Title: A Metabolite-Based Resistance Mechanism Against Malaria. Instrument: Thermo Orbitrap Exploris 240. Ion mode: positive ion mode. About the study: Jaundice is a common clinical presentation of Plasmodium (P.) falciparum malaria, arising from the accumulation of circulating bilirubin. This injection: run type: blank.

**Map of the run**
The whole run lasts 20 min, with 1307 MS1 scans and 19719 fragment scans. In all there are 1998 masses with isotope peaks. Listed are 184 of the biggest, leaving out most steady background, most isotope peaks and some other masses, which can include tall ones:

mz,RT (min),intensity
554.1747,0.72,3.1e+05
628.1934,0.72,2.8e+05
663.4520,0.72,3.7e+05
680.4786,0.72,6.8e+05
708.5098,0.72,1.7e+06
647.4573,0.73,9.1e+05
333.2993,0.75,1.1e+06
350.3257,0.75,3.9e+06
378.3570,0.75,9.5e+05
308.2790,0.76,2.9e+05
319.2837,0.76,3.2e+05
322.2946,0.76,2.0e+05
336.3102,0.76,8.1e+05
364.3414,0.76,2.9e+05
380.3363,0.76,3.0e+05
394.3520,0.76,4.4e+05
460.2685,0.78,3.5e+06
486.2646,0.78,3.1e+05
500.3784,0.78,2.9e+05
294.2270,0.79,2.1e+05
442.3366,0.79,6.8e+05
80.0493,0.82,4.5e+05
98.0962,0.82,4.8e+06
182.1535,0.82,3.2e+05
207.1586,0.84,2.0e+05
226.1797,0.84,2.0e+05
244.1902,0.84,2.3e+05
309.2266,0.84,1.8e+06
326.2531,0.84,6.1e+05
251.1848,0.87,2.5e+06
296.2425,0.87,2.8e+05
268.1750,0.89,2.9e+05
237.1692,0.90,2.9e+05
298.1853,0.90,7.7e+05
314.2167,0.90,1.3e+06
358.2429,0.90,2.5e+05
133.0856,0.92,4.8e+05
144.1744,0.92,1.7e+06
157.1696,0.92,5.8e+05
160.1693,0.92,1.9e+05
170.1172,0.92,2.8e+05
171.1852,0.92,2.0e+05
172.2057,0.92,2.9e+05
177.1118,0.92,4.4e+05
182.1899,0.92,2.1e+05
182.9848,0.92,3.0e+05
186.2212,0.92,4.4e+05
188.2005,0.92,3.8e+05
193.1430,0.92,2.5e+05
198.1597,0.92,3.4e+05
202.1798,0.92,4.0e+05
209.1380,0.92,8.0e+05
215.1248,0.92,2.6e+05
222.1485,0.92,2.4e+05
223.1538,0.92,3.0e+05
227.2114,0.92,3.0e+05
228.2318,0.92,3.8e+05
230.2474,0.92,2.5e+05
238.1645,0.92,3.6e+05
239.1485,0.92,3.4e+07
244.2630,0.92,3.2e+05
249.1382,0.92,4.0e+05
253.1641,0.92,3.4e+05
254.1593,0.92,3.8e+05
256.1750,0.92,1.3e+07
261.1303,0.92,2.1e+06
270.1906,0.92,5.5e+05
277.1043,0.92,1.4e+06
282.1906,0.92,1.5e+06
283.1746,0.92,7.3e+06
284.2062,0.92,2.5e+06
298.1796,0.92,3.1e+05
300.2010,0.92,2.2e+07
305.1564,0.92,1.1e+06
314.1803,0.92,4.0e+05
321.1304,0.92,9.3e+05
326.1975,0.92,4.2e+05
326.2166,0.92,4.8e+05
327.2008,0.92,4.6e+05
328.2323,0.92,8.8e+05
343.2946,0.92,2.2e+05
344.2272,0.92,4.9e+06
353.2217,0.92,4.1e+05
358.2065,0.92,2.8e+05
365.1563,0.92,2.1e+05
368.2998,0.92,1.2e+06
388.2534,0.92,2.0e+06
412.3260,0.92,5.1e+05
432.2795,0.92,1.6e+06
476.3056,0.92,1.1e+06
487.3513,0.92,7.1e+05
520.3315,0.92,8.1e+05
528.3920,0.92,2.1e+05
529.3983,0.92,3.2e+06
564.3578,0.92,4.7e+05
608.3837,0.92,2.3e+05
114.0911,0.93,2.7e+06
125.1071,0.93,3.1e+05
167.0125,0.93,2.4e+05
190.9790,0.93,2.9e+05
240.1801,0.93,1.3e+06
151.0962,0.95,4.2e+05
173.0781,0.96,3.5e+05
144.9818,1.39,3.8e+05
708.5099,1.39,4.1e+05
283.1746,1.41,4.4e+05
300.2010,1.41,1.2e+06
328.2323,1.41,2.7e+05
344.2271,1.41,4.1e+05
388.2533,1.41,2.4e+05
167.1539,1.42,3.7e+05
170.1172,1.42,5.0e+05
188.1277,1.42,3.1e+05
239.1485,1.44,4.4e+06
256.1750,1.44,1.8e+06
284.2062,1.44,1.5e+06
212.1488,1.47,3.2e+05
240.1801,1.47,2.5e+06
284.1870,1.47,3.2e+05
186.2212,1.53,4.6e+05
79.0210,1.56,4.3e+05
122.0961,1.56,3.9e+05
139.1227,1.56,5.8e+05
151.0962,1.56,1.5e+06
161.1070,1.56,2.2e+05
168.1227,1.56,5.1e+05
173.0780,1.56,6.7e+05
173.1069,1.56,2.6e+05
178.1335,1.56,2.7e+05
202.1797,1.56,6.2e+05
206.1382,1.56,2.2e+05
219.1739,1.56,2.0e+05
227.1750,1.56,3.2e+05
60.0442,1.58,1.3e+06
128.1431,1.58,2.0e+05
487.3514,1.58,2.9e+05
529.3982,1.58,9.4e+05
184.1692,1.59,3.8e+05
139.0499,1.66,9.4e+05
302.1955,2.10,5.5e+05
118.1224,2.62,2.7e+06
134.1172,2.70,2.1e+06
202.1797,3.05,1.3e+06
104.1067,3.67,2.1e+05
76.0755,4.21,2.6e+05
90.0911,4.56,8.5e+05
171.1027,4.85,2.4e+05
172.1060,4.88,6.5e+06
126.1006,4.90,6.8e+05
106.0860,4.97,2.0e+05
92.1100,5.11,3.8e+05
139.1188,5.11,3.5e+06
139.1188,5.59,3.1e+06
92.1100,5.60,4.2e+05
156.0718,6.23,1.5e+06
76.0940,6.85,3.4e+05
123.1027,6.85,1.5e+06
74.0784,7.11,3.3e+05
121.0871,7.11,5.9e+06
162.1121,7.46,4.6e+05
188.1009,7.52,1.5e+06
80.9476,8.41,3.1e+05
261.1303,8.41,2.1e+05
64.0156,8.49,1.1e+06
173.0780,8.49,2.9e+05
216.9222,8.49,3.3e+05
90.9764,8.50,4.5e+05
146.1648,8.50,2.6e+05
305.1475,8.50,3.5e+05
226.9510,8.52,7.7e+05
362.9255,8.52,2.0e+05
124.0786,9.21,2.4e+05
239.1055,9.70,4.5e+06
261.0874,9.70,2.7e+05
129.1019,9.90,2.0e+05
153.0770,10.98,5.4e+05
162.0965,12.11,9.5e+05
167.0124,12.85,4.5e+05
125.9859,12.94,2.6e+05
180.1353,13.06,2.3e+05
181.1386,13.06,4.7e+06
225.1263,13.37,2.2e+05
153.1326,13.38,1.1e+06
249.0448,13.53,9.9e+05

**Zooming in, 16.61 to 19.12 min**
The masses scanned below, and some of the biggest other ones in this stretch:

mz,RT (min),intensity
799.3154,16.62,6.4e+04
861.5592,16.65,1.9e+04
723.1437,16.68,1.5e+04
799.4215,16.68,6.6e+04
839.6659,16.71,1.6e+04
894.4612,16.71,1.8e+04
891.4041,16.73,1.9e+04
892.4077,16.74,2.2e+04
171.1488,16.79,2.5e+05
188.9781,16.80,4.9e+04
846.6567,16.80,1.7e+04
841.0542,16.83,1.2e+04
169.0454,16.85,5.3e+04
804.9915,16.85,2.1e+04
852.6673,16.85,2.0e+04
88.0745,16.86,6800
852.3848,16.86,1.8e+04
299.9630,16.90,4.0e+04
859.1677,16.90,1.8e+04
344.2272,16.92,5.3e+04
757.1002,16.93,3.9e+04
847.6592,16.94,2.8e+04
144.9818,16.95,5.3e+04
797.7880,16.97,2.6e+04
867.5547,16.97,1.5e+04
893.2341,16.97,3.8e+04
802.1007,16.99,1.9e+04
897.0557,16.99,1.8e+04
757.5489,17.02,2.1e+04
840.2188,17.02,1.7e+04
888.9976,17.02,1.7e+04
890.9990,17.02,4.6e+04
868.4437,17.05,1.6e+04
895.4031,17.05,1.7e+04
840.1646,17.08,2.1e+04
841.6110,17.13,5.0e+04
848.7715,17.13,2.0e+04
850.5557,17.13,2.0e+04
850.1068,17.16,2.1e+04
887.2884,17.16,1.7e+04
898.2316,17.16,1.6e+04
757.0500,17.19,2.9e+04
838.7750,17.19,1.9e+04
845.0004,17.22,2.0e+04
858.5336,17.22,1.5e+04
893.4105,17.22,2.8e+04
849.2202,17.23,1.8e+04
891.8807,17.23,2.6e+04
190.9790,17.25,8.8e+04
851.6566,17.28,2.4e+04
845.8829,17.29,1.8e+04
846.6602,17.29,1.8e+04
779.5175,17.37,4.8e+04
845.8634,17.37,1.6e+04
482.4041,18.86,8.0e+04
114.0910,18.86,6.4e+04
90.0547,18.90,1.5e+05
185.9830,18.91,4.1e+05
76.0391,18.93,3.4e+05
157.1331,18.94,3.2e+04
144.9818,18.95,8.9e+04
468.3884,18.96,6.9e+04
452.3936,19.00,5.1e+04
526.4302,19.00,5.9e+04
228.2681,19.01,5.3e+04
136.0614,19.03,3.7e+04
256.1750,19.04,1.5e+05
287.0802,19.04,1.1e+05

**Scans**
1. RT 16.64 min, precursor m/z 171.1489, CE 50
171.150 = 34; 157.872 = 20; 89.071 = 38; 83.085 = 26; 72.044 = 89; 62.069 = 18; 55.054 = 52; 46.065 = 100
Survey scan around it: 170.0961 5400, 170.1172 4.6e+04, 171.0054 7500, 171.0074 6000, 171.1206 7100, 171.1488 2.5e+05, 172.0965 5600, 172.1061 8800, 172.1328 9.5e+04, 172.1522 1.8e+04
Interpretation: Best structure, with high confidence: 3-Cyclohexyl-1,1-dimethylurea, CN(C)C(=O)NC1CCCCC1 (C9H18N2O, [M+H]+).
Assigned peaks:
171.150 = C9H19N2O+ (precursor)
89.071 = C3H9N2O+
83.085 = C6H11+
72.044 = C3H6NO+
55.054 = C4H7+
46.065 = C2H8N+
Structure candidates for C9H18N2O [M+H]+, most likely first:
3-Cyclohexyl-1,1-dimethylurea, CN(C)C(=O)NC1CCCCC1 0.92
not listed 0.08

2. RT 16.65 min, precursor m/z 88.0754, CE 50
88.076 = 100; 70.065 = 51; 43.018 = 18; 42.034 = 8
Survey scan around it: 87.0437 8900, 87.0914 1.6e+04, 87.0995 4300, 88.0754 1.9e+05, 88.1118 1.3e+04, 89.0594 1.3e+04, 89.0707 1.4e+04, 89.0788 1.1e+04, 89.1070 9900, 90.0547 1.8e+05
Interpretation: Ion C4H10NO+, likely [M+H]+ of C4H9NO; structure open.
Assigned peaks:
88.076 = C4H10NO+ (precursor)
70.065 = C4H8N+
43.018 = C2H3O+
42.034 = C2H4N+
Structure candidates for C4H9NO [M+H]+, most likely first:
Dimethylacetamide, CC(=O)N(C)C 0.07
N-ethylacetamide, CCNC(C)=O 0.06
2-(1-Aziridinyl)ethanol, OCCN1CC1 0.04
not listed 0.83

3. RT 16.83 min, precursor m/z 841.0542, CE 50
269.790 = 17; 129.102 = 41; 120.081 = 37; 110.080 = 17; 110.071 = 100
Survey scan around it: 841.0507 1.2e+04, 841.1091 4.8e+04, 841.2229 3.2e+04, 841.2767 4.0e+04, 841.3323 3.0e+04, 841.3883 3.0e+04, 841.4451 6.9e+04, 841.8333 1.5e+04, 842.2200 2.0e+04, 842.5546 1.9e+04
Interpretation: No formula scored well. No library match. The spectrum may be mixed.

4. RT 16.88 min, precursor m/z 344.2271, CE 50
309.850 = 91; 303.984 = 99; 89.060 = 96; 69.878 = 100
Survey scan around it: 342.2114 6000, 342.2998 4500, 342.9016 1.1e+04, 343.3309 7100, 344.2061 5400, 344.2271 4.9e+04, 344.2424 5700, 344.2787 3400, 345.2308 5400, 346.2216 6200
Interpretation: Tentative composition C14H34NO8+. Some main peaks are unassigned, so the spectrum may be mixed.

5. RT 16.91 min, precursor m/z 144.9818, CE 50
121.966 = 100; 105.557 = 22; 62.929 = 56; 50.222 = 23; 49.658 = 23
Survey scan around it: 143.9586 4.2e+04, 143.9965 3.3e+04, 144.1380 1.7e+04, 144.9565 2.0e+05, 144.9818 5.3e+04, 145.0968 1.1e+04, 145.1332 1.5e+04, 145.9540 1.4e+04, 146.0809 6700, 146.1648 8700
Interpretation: Likely inorganic or metal-containing ion. The spectrum may be mixed.

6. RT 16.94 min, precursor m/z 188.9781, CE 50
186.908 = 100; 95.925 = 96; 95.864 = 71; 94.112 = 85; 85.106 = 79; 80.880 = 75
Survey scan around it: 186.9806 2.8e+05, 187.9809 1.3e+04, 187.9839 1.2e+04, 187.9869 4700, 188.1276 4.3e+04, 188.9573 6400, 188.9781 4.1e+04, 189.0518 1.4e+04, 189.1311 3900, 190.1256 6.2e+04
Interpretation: Likely inorganic or metal-containing ion.

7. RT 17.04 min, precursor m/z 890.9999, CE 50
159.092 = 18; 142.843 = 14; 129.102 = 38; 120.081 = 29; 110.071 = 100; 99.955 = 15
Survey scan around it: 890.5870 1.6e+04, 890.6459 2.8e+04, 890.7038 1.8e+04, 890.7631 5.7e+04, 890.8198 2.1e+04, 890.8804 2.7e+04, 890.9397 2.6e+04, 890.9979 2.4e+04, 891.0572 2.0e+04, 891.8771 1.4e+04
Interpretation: No formula scored well. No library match. The spectrum may be mixed.

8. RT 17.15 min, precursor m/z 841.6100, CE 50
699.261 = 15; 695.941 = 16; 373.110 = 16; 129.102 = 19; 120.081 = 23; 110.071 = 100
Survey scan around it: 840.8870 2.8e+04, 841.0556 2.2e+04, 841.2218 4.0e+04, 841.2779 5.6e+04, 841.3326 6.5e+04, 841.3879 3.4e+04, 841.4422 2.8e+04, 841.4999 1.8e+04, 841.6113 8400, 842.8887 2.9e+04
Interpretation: No formula scored well. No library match. The spectrum may be mixed.

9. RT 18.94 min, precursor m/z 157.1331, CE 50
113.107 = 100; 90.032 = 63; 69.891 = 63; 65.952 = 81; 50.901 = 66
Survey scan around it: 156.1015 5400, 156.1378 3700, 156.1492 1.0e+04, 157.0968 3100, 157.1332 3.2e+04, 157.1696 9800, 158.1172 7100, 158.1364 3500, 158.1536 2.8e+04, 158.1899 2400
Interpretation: Tentative composition C8H17N2O+. This scan alone may not settle the call. Some main peaks are unassigned, so the spectrum may be mixed.

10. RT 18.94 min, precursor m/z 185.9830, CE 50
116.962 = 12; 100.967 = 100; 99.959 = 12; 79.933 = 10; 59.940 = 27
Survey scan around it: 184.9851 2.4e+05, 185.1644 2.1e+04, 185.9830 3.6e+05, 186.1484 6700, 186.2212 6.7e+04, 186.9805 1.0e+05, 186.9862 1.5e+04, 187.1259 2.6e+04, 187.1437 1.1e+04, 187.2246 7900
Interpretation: Likely inorganic or metal-containing ion.

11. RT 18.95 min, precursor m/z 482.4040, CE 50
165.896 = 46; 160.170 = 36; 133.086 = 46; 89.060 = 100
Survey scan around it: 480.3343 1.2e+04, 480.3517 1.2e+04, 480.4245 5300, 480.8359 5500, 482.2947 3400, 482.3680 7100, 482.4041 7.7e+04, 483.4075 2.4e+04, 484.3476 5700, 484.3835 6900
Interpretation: Tentative composition C25H56NO7+. This scan alone may not settle the call.
Assigned peaks:
160.170 = C9H22NO+

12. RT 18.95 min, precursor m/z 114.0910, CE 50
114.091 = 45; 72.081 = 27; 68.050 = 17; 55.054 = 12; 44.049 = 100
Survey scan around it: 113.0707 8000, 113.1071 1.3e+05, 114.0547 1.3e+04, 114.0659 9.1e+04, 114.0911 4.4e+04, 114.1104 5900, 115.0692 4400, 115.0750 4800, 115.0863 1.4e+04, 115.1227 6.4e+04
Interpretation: Ion C6H12NO+, likely [M+H]+ of C6H11NO; structure open. The spectrum may be mixed.
Assigned peaks:
114.091 = C6H12NO+ (precursor)
72.081 = C4H10N+
68.050 = C4H6N+
55.054 = C4H7+
44.049 = C2H6N+
Structure candidates, most likely first:
1-(2,2-dimethylaziridin-1-yl)ethanone, CC(=O)N1CC1(C)C as [M+H]+ 0.17
1-(2,3-dimethylaziridin-1-yl)ethanone, CC(=O)N1C(C)C1C as [M+H]+ 0.10
Norleucine, CCCCC(N)C(=O)O as [M+H-H2O]+ 0.05
not listed 0.68

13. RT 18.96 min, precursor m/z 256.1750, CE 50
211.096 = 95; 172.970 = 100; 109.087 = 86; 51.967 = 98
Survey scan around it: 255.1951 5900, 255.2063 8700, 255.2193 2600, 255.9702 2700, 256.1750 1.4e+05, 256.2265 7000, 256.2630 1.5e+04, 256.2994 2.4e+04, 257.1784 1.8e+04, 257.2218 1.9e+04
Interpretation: The ion is C10H26NO6+. This ion alone may not settle the call. Some main peaks are unassigned, so the spectrum may be mixed.

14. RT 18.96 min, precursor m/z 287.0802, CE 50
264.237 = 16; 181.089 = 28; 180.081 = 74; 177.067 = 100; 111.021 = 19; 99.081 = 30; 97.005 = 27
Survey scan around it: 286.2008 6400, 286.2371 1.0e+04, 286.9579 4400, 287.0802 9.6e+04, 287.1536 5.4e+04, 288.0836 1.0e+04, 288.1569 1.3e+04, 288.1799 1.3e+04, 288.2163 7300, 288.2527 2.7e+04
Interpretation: Tentative composition C9H21O6P2+.
Assigned peaks:
177.067 = C7H14O3P+
111.021 = C2H8O3P+
99.081 = C6H11O+
97.005 = CH6O3P+
Structure candidates for C9H20O6P2 [M+H]+, most likely first:
CCC1(COP(C)(=O)OC)COP(C)(=O)OC1 0.27
not listed 0.73

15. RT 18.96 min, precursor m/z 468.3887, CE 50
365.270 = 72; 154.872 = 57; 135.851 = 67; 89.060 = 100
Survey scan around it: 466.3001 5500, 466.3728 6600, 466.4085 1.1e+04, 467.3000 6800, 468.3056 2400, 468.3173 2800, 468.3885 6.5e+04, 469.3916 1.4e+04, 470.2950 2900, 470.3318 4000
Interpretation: The ion is C24H54NO7+. This scan alone may not settle the call. Some main peaks are unassigned, so the spectrum may be mixed.

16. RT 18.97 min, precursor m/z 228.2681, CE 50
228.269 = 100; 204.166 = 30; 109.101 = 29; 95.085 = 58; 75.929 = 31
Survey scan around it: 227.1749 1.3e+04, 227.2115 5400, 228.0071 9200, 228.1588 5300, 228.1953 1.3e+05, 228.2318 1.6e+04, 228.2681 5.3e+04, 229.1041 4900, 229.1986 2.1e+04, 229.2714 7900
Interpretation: Tentative composition C15H34N+. The spectrum may be mixed.

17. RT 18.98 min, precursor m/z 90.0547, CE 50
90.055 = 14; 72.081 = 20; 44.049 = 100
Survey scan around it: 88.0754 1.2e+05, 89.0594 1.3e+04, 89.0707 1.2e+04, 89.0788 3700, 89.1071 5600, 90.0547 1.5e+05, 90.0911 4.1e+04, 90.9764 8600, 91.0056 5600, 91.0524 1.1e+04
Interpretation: [M+H]+ of C3H7NO2; best candidate, uncertain: Alanine, CC(N)C(=O)O. Class: Carboxylic acids and derivatives.
Assigned peaks:
90.055 = C3H8NO2+ (precursor)
44.049 = C2H6N+
Structure candidates for C3H7NO2 [M+H]+, most likely first:
Alanine, CC(N)C(=O)O 0.51
Sarcosine, CNCC(=O)O 0.13
not listed 0.36

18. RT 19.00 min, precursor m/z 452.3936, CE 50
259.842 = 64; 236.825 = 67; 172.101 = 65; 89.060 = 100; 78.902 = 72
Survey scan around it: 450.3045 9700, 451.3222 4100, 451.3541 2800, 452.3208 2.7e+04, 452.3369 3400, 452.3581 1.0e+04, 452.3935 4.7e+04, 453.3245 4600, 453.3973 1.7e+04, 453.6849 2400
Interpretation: Tentative composition C24H54NO6+. This scan alone may not settle the call. Some main peaks are unassigned, so the spectrum may be mixed.

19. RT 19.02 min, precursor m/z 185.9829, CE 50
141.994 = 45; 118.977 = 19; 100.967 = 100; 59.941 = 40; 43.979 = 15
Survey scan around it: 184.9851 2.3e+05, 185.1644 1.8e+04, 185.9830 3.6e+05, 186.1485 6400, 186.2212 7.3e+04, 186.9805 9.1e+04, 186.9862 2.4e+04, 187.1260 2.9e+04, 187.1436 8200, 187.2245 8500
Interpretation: Likely inorganic or metal-containing ion.

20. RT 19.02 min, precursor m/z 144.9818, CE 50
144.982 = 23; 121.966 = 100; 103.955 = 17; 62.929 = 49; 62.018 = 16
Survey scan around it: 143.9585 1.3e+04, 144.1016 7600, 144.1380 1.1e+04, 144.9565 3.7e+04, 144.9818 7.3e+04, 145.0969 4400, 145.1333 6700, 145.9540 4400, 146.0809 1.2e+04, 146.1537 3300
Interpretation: Likely inorganic or metal-containing ion.

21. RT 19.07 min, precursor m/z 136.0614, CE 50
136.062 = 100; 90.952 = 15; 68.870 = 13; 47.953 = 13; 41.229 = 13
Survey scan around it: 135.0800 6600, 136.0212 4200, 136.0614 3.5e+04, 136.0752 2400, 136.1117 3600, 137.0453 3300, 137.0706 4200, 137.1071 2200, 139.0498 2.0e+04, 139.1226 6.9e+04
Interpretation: The ion is C5H6N5+. This scan alone may not settle the call.

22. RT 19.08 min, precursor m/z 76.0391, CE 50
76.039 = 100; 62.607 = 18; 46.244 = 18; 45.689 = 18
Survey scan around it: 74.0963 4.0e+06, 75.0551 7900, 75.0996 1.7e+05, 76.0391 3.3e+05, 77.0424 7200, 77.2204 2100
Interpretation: Tentative composition C2H6NO2+. This scan alone may not settle the call.

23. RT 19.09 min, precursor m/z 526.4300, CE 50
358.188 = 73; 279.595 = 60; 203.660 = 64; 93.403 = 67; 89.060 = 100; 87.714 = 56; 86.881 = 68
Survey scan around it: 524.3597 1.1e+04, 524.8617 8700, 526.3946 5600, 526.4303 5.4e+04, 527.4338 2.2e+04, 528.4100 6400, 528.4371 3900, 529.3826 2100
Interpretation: Tentative composition C27H60NO8+. This scan alone may not settle the call. Some main peaks are unassigned, so the spectrum may be mixed.

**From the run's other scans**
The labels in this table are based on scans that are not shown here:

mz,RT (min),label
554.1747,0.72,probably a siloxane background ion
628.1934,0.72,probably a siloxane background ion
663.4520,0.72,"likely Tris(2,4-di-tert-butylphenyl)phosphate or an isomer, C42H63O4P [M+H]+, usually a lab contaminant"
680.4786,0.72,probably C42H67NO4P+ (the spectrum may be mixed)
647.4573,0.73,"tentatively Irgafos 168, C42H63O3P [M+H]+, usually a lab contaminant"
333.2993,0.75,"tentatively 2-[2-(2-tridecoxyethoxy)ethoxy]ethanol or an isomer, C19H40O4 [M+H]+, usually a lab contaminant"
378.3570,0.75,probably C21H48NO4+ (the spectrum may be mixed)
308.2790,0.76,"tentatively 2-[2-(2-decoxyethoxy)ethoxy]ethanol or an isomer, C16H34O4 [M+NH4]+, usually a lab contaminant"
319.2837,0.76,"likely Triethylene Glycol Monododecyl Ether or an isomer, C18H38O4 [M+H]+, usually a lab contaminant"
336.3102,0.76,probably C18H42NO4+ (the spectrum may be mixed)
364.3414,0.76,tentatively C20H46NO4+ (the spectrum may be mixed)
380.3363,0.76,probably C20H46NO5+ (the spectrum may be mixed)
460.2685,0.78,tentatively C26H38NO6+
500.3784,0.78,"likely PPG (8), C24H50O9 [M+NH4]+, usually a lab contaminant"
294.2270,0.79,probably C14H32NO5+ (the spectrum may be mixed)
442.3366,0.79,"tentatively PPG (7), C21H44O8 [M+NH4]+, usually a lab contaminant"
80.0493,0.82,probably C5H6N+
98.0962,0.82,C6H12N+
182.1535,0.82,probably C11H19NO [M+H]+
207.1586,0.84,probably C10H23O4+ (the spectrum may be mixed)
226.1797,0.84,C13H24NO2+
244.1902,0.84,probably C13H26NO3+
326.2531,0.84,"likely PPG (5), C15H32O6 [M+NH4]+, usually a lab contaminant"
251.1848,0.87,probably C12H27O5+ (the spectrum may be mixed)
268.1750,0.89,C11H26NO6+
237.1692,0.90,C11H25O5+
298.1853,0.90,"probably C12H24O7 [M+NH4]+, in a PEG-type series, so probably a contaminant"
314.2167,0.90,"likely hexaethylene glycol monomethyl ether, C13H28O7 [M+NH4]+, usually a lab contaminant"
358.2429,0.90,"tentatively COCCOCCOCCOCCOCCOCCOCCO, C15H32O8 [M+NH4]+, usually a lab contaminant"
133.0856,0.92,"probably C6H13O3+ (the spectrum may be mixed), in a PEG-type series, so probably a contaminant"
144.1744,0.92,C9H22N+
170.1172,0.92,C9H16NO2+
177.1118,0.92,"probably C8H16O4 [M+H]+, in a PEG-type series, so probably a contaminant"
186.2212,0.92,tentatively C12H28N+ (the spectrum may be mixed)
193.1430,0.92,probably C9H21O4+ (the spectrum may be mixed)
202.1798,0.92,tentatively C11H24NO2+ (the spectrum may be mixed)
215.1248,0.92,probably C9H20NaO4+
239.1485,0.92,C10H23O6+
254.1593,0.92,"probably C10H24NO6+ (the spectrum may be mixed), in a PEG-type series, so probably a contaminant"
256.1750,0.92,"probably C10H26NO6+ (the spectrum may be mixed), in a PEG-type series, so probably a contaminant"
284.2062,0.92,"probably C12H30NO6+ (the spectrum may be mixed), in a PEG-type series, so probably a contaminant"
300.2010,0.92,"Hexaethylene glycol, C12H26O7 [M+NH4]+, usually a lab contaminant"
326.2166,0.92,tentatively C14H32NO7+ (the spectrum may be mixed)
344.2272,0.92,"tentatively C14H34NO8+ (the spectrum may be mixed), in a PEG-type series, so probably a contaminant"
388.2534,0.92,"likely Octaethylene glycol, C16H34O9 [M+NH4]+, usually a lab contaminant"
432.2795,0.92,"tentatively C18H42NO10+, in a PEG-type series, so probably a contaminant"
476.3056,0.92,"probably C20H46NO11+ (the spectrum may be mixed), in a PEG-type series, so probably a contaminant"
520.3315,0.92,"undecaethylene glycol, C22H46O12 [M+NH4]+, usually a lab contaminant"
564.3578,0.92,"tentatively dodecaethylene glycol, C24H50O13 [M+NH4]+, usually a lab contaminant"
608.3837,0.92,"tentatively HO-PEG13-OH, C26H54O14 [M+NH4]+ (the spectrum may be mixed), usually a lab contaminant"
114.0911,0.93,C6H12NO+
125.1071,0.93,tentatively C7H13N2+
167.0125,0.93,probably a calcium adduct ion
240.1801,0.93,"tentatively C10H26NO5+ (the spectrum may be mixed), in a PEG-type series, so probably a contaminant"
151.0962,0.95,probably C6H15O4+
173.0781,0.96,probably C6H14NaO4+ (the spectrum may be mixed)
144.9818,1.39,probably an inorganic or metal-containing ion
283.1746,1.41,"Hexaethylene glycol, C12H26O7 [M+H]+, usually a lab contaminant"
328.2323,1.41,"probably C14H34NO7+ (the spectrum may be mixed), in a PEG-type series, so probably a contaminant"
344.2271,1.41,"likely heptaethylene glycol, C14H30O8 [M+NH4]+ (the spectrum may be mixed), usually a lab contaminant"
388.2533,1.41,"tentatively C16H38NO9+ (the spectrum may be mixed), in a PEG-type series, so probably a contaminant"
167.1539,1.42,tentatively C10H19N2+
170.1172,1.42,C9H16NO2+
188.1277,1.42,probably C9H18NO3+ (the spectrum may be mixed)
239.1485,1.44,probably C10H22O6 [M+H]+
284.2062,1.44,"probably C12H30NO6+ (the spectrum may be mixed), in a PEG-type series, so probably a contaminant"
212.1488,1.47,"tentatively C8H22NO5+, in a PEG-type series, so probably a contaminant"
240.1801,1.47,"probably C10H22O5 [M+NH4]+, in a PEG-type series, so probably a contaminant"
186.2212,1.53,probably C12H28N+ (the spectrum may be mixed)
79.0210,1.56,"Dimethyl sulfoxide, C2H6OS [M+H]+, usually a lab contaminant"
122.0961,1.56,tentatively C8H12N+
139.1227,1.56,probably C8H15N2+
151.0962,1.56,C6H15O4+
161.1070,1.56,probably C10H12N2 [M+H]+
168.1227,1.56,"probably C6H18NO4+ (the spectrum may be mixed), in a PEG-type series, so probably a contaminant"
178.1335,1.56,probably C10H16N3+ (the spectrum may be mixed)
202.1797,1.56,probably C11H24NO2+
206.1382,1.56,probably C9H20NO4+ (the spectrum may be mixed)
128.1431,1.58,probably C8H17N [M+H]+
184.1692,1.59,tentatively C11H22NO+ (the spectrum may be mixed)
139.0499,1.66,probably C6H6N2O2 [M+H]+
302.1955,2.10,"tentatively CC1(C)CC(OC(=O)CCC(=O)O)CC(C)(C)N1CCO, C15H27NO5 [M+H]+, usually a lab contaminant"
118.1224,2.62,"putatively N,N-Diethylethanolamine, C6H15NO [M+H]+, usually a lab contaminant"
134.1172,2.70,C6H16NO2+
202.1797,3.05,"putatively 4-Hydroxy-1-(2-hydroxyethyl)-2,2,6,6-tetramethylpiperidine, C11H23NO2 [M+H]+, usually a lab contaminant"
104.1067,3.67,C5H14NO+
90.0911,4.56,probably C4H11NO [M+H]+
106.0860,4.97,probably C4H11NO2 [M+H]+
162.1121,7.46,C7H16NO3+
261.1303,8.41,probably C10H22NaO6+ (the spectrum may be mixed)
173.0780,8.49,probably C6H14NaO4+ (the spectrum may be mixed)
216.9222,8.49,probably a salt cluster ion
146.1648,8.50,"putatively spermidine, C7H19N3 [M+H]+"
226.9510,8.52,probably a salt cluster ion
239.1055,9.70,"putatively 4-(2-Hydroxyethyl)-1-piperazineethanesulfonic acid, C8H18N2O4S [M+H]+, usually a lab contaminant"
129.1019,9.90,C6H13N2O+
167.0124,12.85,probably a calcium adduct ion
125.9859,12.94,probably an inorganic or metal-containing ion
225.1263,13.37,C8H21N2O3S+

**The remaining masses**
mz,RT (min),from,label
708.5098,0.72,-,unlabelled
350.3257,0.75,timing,"probably [M+NH4]+ of the molecule that gives 333.2993 (tentatively 2-[2-(2-tridecoxyethoxy)ethoxy]ethanol or an isomer), usually a lab contaminant"
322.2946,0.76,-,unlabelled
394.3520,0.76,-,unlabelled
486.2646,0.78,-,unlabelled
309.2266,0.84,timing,"probably [M+H]+ of the molecule that gives 326.2531 (likely PPG (5)), usually a lab contaminant"
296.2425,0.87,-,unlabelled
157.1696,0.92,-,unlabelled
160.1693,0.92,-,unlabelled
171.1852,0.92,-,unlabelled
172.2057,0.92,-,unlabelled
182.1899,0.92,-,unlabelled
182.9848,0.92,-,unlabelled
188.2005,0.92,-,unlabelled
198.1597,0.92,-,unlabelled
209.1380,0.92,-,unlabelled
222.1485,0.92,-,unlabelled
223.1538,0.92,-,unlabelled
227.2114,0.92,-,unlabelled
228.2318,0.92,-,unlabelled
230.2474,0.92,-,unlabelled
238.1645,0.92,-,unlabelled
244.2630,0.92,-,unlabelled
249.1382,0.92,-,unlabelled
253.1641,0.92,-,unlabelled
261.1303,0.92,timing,probably [M+Na]+ of the molecule that gives 239.1485 (C10H22O6)
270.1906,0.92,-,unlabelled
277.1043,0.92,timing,probably [M+K]+ of the molecule that gives 239.1485 (C10H22O6)
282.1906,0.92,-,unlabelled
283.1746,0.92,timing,"probably [M+H]+ of the molecule that gives 300.2010 (Hexaethylene glycol), usually a lab contaminant"
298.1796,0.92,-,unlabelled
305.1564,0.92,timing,"probably [M+Na]+ of the molecule that gives 300.2010 (Hexaethylene glycol), usually a lab contaminant"
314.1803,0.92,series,"probably an ethoxylated polymer, in a series 44.026 Da apart in neutral mass"
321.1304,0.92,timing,"probably [M+K]+ of the molecule that gives 300.2010 (Hexaethylene glycol), usually a lab contaminant"
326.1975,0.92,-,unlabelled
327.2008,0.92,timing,"probably [M+H]+ of the molecule that gives 344.2272 (tentatively C14H30O8), in a PEG-type series, so probably a contaminant"
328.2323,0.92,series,"probably an ethoxylated polymer, in a series 44.026 Da apart in neutral mass"
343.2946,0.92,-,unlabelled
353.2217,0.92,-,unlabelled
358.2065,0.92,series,"probably an ethoxylated polymer, in a series 44.026 Da apart in neutral mass"
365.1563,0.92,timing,"probably [M+K]+ of the molecule that gives 344.2272 (tentatively C14H30O8), in a PEG-type series, so probably a contaminant"
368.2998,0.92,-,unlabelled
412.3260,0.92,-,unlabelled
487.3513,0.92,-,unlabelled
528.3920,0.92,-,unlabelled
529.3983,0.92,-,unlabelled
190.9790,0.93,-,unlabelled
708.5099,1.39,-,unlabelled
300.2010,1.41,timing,"probably [M+NH4]+ of the molecule that gives 283.1746 (Hexaethylene glycol), usually a lab contaminant"
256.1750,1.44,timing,probably [M+NH4]+ of the molecule that gives 239.1485 (C10H22O6)
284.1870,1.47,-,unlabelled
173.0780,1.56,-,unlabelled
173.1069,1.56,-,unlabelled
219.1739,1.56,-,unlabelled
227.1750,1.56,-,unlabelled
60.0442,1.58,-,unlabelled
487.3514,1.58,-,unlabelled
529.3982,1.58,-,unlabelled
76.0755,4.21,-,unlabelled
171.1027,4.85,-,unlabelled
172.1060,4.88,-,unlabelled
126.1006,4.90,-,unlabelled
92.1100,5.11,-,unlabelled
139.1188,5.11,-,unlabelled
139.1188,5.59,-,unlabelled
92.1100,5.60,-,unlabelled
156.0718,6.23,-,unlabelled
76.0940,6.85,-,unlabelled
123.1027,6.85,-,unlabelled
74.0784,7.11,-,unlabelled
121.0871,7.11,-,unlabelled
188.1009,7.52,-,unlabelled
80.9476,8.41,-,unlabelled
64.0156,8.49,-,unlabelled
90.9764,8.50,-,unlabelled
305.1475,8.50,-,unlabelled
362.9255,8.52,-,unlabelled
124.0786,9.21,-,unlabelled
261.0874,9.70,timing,"probably [M+Na]+ of the molecule that gives 239.1055 (C8H18N2O4S), usually a lab contaminant"
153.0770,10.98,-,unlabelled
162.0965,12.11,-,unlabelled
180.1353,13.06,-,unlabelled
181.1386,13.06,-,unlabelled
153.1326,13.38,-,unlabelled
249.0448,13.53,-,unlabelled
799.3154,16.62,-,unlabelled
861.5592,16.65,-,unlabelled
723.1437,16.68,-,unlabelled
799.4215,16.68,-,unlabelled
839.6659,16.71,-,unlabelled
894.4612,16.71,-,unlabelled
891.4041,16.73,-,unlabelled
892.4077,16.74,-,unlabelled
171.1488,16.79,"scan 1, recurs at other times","3-Cyclohexyl-1,1-dimethylurea, C9H18N2O [M+H]+ (perhaps background, or a peak's tail)"
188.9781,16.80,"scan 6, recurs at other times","probably an inorganic or metal-containing ion (perhaps background, or a peak's tail)"
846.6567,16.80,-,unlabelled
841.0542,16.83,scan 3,unlabelled
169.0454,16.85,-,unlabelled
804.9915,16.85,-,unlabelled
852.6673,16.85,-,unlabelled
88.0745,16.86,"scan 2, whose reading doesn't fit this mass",unlabelled
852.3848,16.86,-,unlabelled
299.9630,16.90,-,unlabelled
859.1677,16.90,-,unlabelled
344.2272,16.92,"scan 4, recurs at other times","tentatively C14H34NO8+ (the spectrum may be mixed) (perhaps background, or a peak's tail)"
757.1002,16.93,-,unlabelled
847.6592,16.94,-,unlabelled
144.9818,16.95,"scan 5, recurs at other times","probably an inorganic or metal-containing ion (perhaps background, or a peak's tail)"
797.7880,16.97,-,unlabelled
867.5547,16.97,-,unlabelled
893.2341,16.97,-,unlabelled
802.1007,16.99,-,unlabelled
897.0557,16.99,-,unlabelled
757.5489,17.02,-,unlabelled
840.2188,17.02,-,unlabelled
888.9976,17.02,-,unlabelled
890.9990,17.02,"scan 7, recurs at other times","unlabelled (perhaps background, or a peak's tail)"
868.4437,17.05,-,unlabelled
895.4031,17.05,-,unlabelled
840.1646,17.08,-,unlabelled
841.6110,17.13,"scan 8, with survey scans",probably an isotope peak of 841.2763
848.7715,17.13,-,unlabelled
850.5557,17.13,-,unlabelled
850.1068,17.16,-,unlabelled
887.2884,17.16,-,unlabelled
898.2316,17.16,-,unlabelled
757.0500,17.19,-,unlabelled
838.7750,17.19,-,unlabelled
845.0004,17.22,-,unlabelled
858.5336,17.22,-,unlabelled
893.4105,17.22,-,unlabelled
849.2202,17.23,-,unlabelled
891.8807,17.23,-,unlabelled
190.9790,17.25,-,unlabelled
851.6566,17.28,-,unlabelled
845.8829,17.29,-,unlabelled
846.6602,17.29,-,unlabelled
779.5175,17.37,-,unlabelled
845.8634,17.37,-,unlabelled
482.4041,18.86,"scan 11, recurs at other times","tentatively C25H56NO7+ (perhaps background, or a peak's tail)"
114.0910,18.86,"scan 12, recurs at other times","probably C6H11NO [M+H]+ (the spectrum may be mixed) (perhaps background, or a peak's tail)"
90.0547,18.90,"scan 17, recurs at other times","tentatively Alanine, C3H7NO2 [M+H]+ (perhaps background, or a peak's tail)"
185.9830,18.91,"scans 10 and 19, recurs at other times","probably an inorganic or metal-containing ion (perhaps background, or a peak's tail)"
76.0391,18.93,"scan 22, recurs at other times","tentatively C2H6NO2+ (perhaps background, or a peak's tail)"
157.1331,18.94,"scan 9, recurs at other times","tentatively C8H17N2O+ (the spectrum may be mixed) (perhaps background, or a peak's tail)"
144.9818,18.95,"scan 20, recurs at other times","probably an inorganic or metal-containing ion (perhaps background, or a peak's tail)"
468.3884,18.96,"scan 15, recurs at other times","probably C24H54NO7+ (the spectrum may be mixed) (perhaps background, or a peak's tail)"
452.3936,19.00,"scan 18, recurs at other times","tentatively C24H54NO6+ (the spectrum may be mixed) (perhaps background, or a peak's tail)"
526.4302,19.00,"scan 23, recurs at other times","tentatively C27H60NO8+ (the spectrum may be mixed) (perhaps background, or a peak's tail)"
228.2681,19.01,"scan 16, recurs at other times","tentatively C15H34N+ (the spectrum may be mixed) (perhaps background, or a peak's tail)"
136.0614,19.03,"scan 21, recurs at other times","probably C5H6N5+ (perhaps background, or a peak's tail)"
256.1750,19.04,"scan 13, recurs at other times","probably C10H26NO6+ (the spectrum may be mixed) (perhaps background, or a peak's tail)"
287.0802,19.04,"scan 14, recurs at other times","tentatively C9H21O6P2+ (perhaps background, or a peak's tail)"

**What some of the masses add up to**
- At 0.75 min, 2 masses probably come from one molecule, tentatively 2-[2-(2-tridecoxyethoxy)ethoxy]ethanol or an isomer (C19H40O4), usually a lab contaminant: 333.2993 [M+H]+ and 350.3257 [M+NH4]+.
- At 0.84 min, 2 masses probably come from one molecule, likely PPG (5) (C15H32O6), usually a lab contaminant: 326.2531 [M+NH4]+ and 309.2266 [M+H]+.
- At 0.92 min, 4 masses probably come from one molecule, Hexaethylene glycol (C12H26O7), usually a lab contaminant: 300.2010 [M+NH4]+, 283.1746 [M+H]+, 305.1564 [M+Na]+ and 321.1304 [M+K]+.
- At 0.92 min, 3 masses probably come from one molecule, C10H22O6: 239.1485 [M+H]+, 261.1303 [M+Na]+ and 277.1043 [M+K]+.
- At 0.92 min, 3 masses probably come from one molecule, C14H30O8, in a PEG-type series, so probably a contaminant: 344.2272 [M+NH4]+, 327.2008 [M+H]+ and 365.1563 [M+K]+.
- At 1.41 min, 2 masses probably come from one molecule, Hexaethylene glycol (C12H26O7), usually a lab contaminant: 283.1746 [M+H]+ and 300.2010 [M+NH4]+.
- At 1.44 min, 2 masses probably come from one molecule, C10H22O6: 239.1485 [M+H]+ and 256.1750 [M+NH4]+.
- At 9.70 min, 2 masses probably come from one molecule, putatively 4-(2-Hydroxyethyl)-1-piperazineethanesulfonic acid (C8H18N2O4S), usually a lab contaminant: 239.1055 [M+H]+ and 261.0874 [M+Na]+.